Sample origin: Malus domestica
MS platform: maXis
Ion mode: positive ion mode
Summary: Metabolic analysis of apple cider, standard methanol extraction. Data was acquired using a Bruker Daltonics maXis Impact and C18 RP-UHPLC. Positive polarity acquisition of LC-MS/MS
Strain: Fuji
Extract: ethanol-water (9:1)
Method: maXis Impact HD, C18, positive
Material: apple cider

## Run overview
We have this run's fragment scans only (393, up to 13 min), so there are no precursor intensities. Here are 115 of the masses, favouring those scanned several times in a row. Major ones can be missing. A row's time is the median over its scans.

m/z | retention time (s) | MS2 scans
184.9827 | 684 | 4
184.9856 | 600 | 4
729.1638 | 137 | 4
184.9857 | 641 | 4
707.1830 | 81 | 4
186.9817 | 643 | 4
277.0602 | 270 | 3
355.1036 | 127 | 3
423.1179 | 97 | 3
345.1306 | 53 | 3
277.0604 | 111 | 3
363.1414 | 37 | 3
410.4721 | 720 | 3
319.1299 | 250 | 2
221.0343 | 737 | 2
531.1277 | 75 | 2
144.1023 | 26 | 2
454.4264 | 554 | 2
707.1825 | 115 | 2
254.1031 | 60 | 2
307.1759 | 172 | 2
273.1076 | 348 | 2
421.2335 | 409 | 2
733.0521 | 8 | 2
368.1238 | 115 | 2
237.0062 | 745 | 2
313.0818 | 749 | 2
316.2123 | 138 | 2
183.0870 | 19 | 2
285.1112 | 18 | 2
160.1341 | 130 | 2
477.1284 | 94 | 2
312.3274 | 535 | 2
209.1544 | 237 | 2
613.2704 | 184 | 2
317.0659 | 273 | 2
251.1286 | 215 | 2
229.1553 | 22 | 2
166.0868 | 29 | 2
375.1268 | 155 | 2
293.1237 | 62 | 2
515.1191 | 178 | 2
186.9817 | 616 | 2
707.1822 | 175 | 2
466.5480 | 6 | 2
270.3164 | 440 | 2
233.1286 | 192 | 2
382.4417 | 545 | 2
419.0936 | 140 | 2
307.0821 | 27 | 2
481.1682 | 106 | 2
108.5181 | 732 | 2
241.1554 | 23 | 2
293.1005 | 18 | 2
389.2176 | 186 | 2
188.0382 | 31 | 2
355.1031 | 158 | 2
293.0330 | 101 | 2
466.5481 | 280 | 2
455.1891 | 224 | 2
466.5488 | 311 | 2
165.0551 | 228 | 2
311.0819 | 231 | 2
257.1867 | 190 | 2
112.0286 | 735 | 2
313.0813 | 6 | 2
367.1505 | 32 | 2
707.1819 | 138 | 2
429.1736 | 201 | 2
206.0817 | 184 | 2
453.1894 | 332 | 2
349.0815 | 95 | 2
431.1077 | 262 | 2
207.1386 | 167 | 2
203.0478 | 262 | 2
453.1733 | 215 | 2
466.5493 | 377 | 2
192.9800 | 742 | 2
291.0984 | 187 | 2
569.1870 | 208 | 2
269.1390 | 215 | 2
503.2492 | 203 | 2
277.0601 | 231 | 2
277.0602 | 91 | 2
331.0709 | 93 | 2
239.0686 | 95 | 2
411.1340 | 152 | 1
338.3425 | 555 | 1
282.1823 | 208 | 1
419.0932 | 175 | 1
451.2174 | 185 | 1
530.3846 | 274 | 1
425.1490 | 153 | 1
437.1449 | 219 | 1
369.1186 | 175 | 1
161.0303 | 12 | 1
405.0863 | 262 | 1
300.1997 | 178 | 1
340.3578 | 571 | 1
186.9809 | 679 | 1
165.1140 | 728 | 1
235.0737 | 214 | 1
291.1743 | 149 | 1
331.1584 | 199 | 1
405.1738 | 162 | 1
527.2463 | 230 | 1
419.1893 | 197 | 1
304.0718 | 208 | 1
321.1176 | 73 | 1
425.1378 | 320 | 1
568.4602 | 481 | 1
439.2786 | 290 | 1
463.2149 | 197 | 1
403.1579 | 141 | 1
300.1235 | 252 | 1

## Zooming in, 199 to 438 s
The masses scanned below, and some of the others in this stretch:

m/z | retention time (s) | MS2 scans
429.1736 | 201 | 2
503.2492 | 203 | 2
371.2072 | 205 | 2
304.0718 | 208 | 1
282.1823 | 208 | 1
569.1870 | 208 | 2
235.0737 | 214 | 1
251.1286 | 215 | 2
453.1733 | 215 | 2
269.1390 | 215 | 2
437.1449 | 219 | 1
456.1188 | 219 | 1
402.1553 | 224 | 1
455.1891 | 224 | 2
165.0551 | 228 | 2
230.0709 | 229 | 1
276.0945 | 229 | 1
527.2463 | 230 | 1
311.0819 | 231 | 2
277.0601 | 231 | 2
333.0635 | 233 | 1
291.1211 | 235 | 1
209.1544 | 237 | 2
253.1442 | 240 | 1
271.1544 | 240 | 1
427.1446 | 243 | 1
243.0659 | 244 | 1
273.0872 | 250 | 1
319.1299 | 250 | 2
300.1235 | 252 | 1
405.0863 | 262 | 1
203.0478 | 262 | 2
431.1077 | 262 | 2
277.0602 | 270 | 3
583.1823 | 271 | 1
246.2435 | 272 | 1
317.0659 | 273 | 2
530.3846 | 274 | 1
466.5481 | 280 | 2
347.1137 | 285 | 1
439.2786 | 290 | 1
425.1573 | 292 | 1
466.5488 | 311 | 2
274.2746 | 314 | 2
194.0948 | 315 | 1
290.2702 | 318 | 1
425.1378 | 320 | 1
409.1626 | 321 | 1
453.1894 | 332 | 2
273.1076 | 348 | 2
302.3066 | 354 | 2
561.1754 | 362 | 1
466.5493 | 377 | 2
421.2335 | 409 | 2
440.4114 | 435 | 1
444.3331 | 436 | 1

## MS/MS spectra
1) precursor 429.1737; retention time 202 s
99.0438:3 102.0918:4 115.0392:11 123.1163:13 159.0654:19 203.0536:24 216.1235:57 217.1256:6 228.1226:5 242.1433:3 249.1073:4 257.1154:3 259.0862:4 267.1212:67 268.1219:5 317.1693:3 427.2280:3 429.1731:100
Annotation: Likely formula C18H30O10 ([M+Na]+, ion C18H30NaO10+).
Assigned peaks:
- m/z 429.1731 C18H30NaO10+ (precursor)
- m/z 267.1212 C12H20NaO5+
- m/z 203.0536 C6H12NaO6+
- m/z 159.0654 C7H11O4+
- m/z 123.1163 C9H15+
- m/z 115.0392 C5H7O3+
Possible structures for C18H30O10 [M+Na]+ (probability):
- 11% CC(CC=CCC(C)C(CC(=O)O)OC1OC(CO)C(O)C(O)C1O)C(=O)O
- 89% other

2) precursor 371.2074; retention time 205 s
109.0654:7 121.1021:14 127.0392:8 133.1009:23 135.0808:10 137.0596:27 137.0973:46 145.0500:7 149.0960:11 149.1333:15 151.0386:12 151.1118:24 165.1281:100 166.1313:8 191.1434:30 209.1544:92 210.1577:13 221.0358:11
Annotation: Likely formula C19H30O7 ([M+H]+, ion C19H31O7+).
Assigned peaks:
- m/z 209.1544 C13H21O2+
- m/z 191.1434 C13H19O+
- m/z 165.1281 C11H17O+
- m/z 151.1118 C10H15O+
- m/z 151.0386 C8H7O3+
- m/z 149.1333 C11H17+
- m/z 149.0960 C10H13O+
- m/z 145.0500 C6H9O4+
- m/z 137.0973 C9H13O+
- m/z 137.0596 C8H9O2+
- m/z 135.0808 C9H11O+
- m/z 133.1009 C10H13+
- m/z 127.0392 C6H7O3+
- m/z 121.1021 C9H13+
- m/z 109.0654 C7H9O+

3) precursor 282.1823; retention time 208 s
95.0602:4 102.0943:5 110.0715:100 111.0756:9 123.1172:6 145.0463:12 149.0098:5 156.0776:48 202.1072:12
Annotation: [M+H]+ of C14H23N3O3; best candidate, uncertain: His-C8:0, CCCCCCCC(=O)NC(Cc1ncc[nH]1)C(=O)O. Likely class: Carboxylic acids and derivatives.
Assigned peaks:
- m/z 156.0776 C6H10N3O2+
- m/z 123.1172 C9H15+
- m/z 110.0715 C5H8N3+
- m/z 95.0602 C5H7N2+
Possible structures for C14H23N3O3 [M+H]+ (probability):
- 57% His-C8:0, CCCCCCCC(=O)NC(Cc1ncc[nH]1)C(=O)O
- 7% 3-(1H-imidazol-5-yl)-2-(octanoylamino)propanoic acid, CCCCCCCC(=O)NC(Cc1cnc[nH]1)C(=O)O
- 36% other

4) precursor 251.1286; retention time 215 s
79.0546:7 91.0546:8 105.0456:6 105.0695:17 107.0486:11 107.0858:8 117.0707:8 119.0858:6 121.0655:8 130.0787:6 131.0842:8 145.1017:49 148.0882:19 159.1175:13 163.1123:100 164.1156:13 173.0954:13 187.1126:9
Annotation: Likely formula C14H18O4 ([M+H]+, ion C14H19O4+).
Assigned peaks:
- m/z 187.1126 C13H15O+
- m/z 173.0954 C12H13O+
- m/z 163.1123 C11H15O+
- m/z 159.1175 C12H15+
- m/z 148.0882 C10H12O+•
- m/z 145.1017 C11H13+
- m/z 121.0655 C8H9O+
- m/z 119.0858 C9H11+
- m/z 117.0707 C9H9+
- m/z 107.0858 C8H11+
- m/z 107.0486 C7H7O+
- m/z 105.0695 C8H9+
- m/z 91.0546 C7H7+
- m/z 79.0546 C6H7+

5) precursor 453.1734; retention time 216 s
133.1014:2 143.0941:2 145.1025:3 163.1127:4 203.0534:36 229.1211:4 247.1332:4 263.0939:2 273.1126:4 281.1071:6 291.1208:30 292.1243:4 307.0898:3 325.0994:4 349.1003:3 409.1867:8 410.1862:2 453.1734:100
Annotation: Likely formula C20H30O10 ([M+Na]+, ion C20H30NaO10+).
Assigned peaks:
- m/z 453.1734 C20H30NaO10+ (precursor)
- m/z 409.1867 C19H30NaO8+
- m/z 291.1208 C14H20NaO5+
- m/z 247.1332 C15H19O3+
- m/z 229.1211 C13H18NaO2+
- m/z 203.0534 C6H12NaO6+
- m/z 163.1127 C11H15O+
- m/z 145.1025 C11H13+
- m/z 133.1014 C10H13+

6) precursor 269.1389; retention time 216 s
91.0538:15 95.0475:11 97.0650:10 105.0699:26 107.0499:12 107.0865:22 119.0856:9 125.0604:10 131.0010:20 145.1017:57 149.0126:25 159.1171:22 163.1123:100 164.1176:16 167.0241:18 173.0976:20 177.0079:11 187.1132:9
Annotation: Likely formula C14H20O5 ([M+H]+, ion C14H21O5+).
Assigned peaks:
- m/z 187.1132 C13H15O+
- m/z 173.0976 C12H13O+
- m/z 163.1123 C11H15O+
- m/z 159.1171 C12H15+
- m/z 145.1017 C11H13+
- m/z 125.0604 C7H9O2+
- m/z 119.0856 C9H11+
- m/z 107.0865 C8H11+
- m/z 107.0499 C7H7O+
- m/z 105.0699 C8H9+
- m/z 97.0650 C6H9O+
- m/z 91.0538 C7H7+

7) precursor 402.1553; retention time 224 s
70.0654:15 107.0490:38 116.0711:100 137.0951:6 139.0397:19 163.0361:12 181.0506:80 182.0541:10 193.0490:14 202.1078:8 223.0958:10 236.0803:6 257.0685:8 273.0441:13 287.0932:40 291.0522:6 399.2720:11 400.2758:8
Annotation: Likely formula C21H23NO7 ([M+H]+, ion C21H24NO7+).
Assigned peaks:
- m/z 291.0522 C14H11O7+
- m/z 287.0932 C16H15O5+
- m/z 223.0958 C12H15O4+
- m/z 202.1078 C9H16NO4+
- m/z 193.0490 C10H9O4+
- m/z 181.0506 C9H9O4+
- m/z 139.0397 C7H7O3+
- m/z 116.0711 C5H10NO2+
- m/z 107.0490 C7H7O+
- m/z 70.0654 C4H8N+
Possible structures for C21H23NO7 [M+H]+ (probability):
- 20% O=C(CCc1ccc(O)cc1)c1c(O)cc(O)c(CN2CCCC2C(=O)O)c1O (in silico)
- 80% other

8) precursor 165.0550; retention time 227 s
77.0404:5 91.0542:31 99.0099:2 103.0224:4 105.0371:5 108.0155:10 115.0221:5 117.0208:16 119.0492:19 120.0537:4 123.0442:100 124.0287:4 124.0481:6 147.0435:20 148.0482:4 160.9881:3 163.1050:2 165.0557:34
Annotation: The ion is C9H9O3+.
Assigned peaks:
- m/z 165.0557 C9H9O3+ (precursor)
- m/z 147.0435 C9H7O2+
- m/z 123.0442 C7H7O2+
- m/z 119.0492 C8H7O+
- m/z 91.0542 C7H7+

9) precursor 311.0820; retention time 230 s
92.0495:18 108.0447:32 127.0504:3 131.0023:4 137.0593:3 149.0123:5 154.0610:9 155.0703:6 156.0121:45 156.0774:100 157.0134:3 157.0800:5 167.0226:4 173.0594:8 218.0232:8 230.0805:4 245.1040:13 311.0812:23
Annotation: The ion is C12H15N4O4S+. Likely class: Benzene and substituted derivatives.
Assigned peaks:
- m/z 311.0812 C12H15N4O4S+ (precursor)
- m/z 245.1040 C12H13N4O2+
- m/z 218.0232 C6H8N3O4S+
- m/z 156.0774 C6H10N3O2+
- m/z 156.0121 C6H6NO2S+
- m/z 155.0703 C8H11O3+
- m/z 154.0610 C6H8N3O2+
- m/z 108.0447 C6H6NO+
- m/z 92.0495 C6H6N+

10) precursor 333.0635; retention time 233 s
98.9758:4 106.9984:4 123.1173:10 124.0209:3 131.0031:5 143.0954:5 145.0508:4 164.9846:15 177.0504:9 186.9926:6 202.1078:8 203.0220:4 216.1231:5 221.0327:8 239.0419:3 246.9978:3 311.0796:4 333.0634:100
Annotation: [M+Na]+ of C12H14N4O4S, probably Sulfadimethoxine, COc1cc(NS(=O)(=O)c2ccc(N)cc2)nc(OC)n1. Likely class: Benzene and substituted derivatives. This ion alone may not settle the call.
Assigned peaks:
- m/z 333.0634 C12H14N4NaO4S+ (precursor)
- m/z 239.0419 C11H8N2NaO3+
- m/z 186.9926 C4H3N4O3S+
- m/z 177.0504 C6H8N3NaO2+•
- m/z 124.0209 C6H6NS+
- m/z 98.9758 H3O4S+

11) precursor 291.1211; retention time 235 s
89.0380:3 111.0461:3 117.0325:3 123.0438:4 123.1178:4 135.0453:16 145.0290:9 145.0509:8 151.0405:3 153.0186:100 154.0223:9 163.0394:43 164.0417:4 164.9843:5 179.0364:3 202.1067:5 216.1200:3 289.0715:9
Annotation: Likely formula C14H20O5 ([M+Na]+, ion C14H20NaO5+). This ion alone may not settle the call.
Assigned peaks:
- m/z 163.0394 C9H7O3+
- m/z 153.0186 C7H5O4+
- m/z 145.0509 C6H9O4+
- m/z 145.0290 C9H5O2+
- m/z 135.0453 C8H7O2+
- m/z 123.0438 C7H7O2+

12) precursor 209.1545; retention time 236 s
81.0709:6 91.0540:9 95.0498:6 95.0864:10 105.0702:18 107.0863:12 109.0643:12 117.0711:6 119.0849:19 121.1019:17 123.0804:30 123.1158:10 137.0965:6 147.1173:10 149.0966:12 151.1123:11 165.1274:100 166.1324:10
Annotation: The ion is C13H21O2+.
Assigned peaks:
- m/z 165.1274 C11H17O+
- m/z 151.1123 C10H15O+
- m/z 149.0966 C10H13O+
- m/z 147.1173 C11H15+
- m/z 137.0965 C9H13O+
- m/z 123.0804 C8H11O+
- m/z 121.1019 C9H13+
- m/z 119.0849 C9H11+
- m/z 109.0643 C7H9O+
- m/z 107.0863 C8H11+
- m/z 105.0702 C8H9+
- m/z 95.0864 C7H11+
- m/z 95.0498 C6H7O+
- m/z 91.0540 C7H7+
- m/z 81.0709 C6H9+

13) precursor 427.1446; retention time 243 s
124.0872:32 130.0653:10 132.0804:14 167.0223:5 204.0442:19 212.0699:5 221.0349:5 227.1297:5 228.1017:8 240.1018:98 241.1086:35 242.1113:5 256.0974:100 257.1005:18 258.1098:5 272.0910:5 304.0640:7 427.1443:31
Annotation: Low-mass fragments fit 132.0804 C9H10N+, 130.0653 C9H8N+. No formula scored well. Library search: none.

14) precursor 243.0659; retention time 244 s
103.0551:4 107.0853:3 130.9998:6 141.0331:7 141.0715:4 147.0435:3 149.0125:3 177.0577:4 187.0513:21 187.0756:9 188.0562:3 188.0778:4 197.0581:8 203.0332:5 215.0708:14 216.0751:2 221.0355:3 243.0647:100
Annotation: Neutral losses: CO to 215.0708. Low-mass fragments fit 103.0551 C8H7+. No formula scored well. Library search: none.

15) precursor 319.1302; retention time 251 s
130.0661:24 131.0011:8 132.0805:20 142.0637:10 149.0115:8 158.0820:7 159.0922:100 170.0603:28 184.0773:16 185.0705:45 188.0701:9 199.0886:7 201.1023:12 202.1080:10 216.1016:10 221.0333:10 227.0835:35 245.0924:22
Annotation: Likely formula C16H18N2O5 ([M+H]+, ion C16H19N2O5+). Likely class: Carboxylic acids and derivatives.
Assigned peaks:
- m/z 245.0924 C13H13N2O3+
- m/z 227.0835 C13H11N2O2+
- m/z 216.1016 C13H14NO2+
- m/z 201.1023 C12H13N2O+
- m/z 188.0701 C11H10NO2+
- m/z 185.0705 C11H9N2O+
- m/z 184.0773 C12H10NO+
- m/z 170.0603 C11H8NO+
- m/z 159.0922 C10H11N2+
- m/z 158.0820 C7H12NO3+
- m/z 132.0805 C9H10N+
- m/z 130.0661 C9H8N+
Possible structures for C16H18N2O5 [M+H]+ (probability):
- 19% CCOC(=O)C(Cc1c[nH]c2ccccc12)NC(=O)CC(=O)O (in silico)
- 81% other

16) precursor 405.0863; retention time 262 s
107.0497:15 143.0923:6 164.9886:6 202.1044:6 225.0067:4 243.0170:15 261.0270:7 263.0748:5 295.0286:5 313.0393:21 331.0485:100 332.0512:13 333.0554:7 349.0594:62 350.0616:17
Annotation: Low-mass fragments fit 143.0923 C5H11N4O+, 107.0497 C7H7O+. No formula scored well. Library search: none.

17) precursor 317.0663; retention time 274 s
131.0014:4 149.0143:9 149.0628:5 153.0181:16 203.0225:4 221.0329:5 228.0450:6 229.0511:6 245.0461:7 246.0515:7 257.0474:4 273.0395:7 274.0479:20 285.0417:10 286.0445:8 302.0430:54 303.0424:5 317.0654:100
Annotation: The ion is C16H13O7+. Likely class: Flavonoids.
Assigned peaks:
- m/z 317.0654 C16H13O7+ (precursor)
- m/z 302.0430 C15H10O7+•
- m/z 285.0417 C15H9O6+
- m/z 274.0479 C14H10O6+•
- m/z 273.0395 C14H9O6+
- m/z 246.0515 C13H10O5+•
- m/z 245.0461 C13H9O5+
- m/z 229.0511 C13H9O4+
- m/z 153.0181 C7H5O4+

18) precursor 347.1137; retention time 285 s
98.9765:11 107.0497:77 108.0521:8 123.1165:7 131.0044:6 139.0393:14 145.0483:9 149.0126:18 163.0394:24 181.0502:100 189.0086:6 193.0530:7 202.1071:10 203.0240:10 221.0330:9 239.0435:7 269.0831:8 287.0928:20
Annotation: Tentative composition C18H19O7+.
Assigned peaks:
- m/z 287.0928 C16H15O5+
- m/z 269.0831 C16H13O4+
- m/z 181.0502 C9H9O4+
- m/z 163.0394 C9H7O3+
- m/z 139.0393 C7H7O3+
- m/z 107.0497 C7H7O+

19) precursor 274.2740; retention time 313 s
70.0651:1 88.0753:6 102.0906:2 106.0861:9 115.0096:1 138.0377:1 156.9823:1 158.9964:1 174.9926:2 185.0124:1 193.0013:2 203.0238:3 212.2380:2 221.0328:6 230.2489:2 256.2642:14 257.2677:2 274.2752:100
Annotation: Likely formula C16H35NO2 ([M+H]+, ion C16H36NO2+).
Assigned peaks:
- m/z 274.2752 C16H36NO2+ (precursor)
- m/z 256.2642 C16H34NO+
- m/z 230.2489 C14H32NO+
- m/z 212.2380 C14H30N+
- m/z 106.0861 C4H12NO2+
- m/z 102.0906 C5H12NO+
- m/z 88.0753 C4H10NO+
- m/z 70.0651 C4H8N+
Possible structures (probability):
- 36% Lauryldiethanolamine, CCCCCCCCCCCCN(CCO)CCO as [M+H]+
- 10% Palmitic acid, CCCCCCCCCCCCCCCC(=O)O as [M+NH4]+
- 54% other

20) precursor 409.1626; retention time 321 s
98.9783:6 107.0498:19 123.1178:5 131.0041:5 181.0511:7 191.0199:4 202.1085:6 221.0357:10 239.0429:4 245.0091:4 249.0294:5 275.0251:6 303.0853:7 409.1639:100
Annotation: Likely formula C22H26O6 ([M+Na]+, ion C22H26NaO6+). This ion alone may not settle the call.
Assigned peaks:
- m/z 409.1639 C22H26NaO6+ (precursor)
- m/z 181.0511 C9H9O4+
- m/z 123.1178 C9H15+
- m/z 107.0498 C7H7O+

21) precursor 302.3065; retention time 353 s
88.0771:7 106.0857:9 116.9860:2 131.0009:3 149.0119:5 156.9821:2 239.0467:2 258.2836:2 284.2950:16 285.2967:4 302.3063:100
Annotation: The ion is C18H40NO2+. This scan alone may not settle the call.

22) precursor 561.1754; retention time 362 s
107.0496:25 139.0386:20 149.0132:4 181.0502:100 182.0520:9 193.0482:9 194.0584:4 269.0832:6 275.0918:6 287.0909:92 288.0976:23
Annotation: [M+H]+ of C31H28O10; best candidate, uncertain: O=C(CCc1ccc(O)cc1)c1c(O)cc(O)c(Cc2c(O)cc(O)c(C(=O)CCc3ccc(O)cc3)c2O)c1O. Likely class: Diarylheptanoids.
Assigned peaks:
- m/z 287.0909 C16H15O5+
- m/z 275.0918 C15H15O5+
- m/z 269.0832 C16H13O4+
- m/z 181.0502 C9H9O4+
- m/z 139.0386 C7H7O3+
- m/z 107.0496 C7H7O+
Possible structures for C31H28O10 [M+H]+ (probability):
- 67% O=C(CCc1ccc(O)cc1)c1c(O)cc(O)c(Cc2c(O)cc(O)c(C(=O)CCc3ccc(O)cc3)c2O)c1O
- 33% other

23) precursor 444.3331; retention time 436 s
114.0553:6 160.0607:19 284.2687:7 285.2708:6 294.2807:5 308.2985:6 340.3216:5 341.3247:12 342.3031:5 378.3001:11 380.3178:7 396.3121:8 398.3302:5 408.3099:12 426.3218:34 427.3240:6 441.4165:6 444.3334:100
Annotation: Neutral losses: H2O to 426.3218, 2 H2O to 408.3099, CH2O2 + H2O to 380.3178. Low-mass fragments fit 114.0553 C5H8NO2+. No formula scored well. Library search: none.

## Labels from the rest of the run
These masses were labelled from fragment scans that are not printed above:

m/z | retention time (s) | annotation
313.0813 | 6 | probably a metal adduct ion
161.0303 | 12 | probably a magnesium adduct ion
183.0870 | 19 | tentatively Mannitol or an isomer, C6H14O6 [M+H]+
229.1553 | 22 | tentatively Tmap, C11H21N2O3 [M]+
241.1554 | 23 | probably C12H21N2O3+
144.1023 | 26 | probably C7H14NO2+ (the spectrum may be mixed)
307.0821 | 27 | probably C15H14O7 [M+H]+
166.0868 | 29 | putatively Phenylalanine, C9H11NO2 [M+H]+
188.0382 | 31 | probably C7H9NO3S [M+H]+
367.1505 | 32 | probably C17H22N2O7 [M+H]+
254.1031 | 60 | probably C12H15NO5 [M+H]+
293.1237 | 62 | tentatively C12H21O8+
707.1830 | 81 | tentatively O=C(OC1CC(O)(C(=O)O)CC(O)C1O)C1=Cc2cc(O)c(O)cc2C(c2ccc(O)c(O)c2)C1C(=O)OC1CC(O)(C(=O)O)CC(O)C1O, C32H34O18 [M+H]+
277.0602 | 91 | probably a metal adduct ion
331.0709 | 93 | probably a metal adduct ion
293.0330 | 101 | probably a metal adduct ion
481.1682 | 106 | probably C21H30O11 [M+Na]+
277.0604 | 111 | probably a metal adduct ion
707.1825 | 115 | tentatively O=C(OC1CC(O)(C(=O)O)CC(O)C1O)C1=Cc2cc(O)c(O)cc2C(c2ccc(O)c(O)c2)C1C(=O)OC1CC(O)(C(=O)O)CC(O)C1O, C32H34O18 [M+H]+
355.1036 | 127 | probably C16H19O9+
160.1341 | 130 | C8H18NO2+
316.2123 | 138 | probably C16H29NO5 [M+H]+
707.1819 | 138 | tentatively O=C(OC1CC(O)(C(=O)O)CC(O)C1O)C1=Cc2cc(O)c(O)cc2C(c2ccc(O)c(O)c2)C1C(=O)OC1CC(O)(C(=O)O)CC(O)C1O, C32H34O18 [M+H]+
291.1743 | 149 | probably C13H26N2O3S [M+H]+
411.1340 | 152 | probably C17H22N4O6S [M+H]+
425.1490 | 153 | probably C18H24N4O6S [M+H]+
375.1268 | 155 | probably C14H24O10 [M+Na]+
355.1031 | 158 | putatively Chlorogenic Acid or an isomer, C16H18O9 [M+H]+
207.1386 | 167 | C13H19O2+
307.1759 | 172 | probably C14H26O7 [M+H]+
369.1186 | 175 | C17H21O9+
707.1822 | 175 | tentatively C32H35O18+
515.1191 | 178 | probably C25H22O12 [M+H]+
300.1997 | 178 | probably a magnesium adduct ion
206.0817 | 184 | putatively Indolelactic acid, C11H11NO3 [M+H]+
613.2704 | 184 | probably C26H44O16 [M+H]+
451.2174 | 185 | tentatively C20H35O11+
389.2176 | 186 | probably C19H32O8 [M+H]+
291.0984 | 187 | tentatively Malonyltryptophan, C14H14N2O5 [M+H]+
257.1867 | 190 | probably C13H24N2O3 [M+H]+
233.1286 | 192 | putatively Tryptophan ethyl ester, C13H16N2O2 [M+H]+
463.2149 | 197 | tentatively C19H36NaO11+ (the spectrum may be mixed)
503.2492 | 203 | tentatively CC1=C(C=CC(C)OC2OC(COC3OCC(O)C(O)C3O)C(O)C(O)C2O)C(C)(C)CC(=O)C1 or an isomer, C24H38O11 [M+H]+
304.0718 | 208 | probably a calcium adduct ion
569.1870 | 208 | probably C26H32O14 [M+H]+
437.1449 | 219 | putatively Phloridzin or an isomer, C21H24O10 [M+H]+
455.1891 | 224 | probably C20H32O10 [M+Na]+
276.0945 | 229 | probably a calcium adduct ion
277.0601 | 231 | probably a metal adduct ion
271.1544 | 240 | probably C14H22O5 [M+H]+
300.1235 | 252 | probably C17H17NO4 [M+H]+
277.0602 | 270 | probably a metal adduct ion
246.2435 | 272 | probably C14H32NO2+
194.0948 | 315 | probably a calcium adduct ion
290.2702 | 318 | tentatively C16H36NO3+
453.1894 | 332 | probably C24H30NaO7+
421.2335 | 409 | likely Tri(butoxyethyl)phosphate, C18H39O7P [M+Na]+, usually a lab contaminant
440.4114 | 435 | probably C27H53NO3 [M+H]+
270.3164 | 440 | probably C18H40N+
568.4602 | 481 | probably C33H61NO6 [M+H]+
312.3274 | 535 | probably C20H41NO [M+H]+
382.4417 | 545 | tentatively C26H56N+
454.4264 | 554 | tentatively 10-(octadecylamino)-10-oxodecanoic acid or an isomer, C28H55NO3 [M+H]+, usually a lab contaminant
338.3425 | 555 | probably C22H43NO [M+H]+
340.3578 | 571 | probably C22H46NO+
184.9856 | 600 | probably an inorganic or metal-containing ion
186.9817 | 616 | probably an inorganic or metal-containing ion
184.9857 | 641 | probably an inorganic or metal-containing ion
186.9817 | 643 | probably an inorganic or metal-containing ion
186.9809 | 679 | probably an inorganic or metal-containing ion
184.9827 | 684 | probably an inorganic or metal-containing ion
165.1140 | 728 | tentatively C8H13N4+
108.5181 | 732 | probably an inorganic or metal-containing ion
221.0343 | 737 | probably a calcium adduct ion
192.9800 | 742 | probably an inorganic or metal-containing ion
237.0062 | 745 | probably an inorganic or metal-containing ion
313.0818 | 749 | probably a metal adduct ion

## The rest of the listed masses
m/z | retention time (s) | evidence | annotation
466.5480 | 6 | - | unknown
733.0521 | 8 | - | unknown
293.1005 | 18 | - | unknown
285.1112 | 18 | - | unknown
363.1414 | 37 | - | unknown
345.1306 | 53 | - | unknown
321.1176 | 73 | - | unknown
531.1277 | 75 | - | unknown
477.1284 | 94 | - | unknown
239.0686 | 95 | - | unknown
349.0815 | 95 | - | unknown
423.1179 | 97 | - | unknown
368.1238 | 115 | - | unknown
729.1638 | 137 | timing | probably [M+Na]+ of the molecule that gives 707.1819 (C32H34O18)
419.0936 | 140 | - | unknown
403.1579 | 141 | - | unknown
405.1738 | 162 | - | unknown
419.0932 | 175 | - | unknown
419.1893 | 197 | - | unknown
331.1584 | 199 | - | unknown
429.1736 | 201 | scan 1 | probably C18H30O10 [M+Na]+
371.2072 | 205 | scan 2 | probably C19H30O7 [M+H]+
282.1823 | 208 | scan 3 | tentatively His-C8:0, C14H23N3O3 [M+H]+
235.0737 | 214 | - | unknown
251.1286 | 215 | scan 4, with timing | probably [M+H-H2O]+ of the molecule that gives 269.1390 (C14H20O5)
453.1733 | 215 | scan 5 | probably C20H30O10 [M+Na]+
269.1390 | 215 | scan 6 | probably C14H20O5 [M+H]+
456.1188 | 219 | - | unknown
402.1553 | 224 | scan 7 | probably C21H23NO7 [M+H]+
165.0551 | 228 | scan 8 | C9H9O3+
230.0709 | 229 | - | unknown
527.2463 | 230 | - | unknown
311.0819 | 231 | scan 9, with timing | probably [M+H]+ of the molecule that gives 333.0635 (likely Sulfadimethoxine), often an added standard
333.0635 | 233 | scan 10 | likely Sulfadimethoxine, C12H14N4O4S [M+Na]+, often an added standard
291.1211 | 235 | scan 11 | probably C14H20O5 [M+Na]+
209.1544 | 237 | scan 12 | C13H21O2+
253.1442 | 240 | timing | probably [M+H-H2O]+ of the molecule that gives 271.1544 (C14H22O5)
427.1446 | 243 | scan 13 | unknown
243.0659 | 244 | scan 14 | unknown
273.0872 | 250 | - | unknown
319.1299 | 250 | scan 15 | probably C16H18N2O5 [M+H]+
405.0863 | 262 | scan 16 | unknown
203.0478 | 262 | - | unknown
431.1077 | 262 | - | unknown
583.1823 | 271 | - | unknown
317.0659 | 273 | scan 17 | C16H13O7+
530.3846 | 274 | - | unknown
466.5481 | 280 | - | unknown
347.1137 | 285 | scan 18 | tentatively C18H19O7+
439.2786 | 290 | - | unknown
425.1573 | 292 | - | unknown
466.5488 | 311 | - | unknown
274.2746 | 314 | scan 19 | probably C16H35NO2 [M+H]+
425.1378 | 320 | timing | probably [M+K]+ of the molecule that gives 409.1626 (C22H26O6)
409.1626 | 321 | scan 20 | probably C22H26O6 [M+Na]+
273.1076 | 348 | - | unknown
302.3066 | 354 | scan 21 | probably C18H40NO2+
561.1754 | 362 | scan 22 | tentatively O=C(CCc1ccc(O)cc1)c1c(O)cc(O)c(Cc2c(O)cc(O)c(C(=O)CCc3ccc(O)cc3)c2O)c1O, C31H28O10 [M+H]+
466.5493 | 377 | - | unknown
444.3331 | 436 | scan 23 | unknown
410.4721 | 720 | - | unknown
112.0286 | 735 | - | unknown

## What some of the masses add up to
- At 138 s, 2 masses probably come from one molecule, tentatively O=C(OC1CC(O)(C(=O)O)CC(O)C1O)C1=Cc2cc(O)c(O)cc2C(c2ccc(O)c(O)c2)C1C(=O)OC1CC(O)(C(=O)O)CC(O)C1O (C32H34O18): 707.1819 [M+H]+ and 729.1638 [M+Na]+.
- At 215 s, 2 masses probably come from one molecule, C14H20O5: 269.1390 [M+H]+ and 251.1286 [M+H-H2O]+.
- At 233 s, 2 masses probably come from one molecule, likely Sulfadimethoxine (C12H14N4O4S), often an added standard: 333.0635 [M+Na]+ and 311.0819 [M+H]+.
- At 240 s, 2 masses probably come from one molecule, C14H22O5: 271.1544 [M+H]+ and 253.1442 [M+H-H2O]+.
- At 321 s, 2 masses probably come from one molecule, C22H26O6: 409.1626 [M+Na]+ and 425.1378 [M+K]+.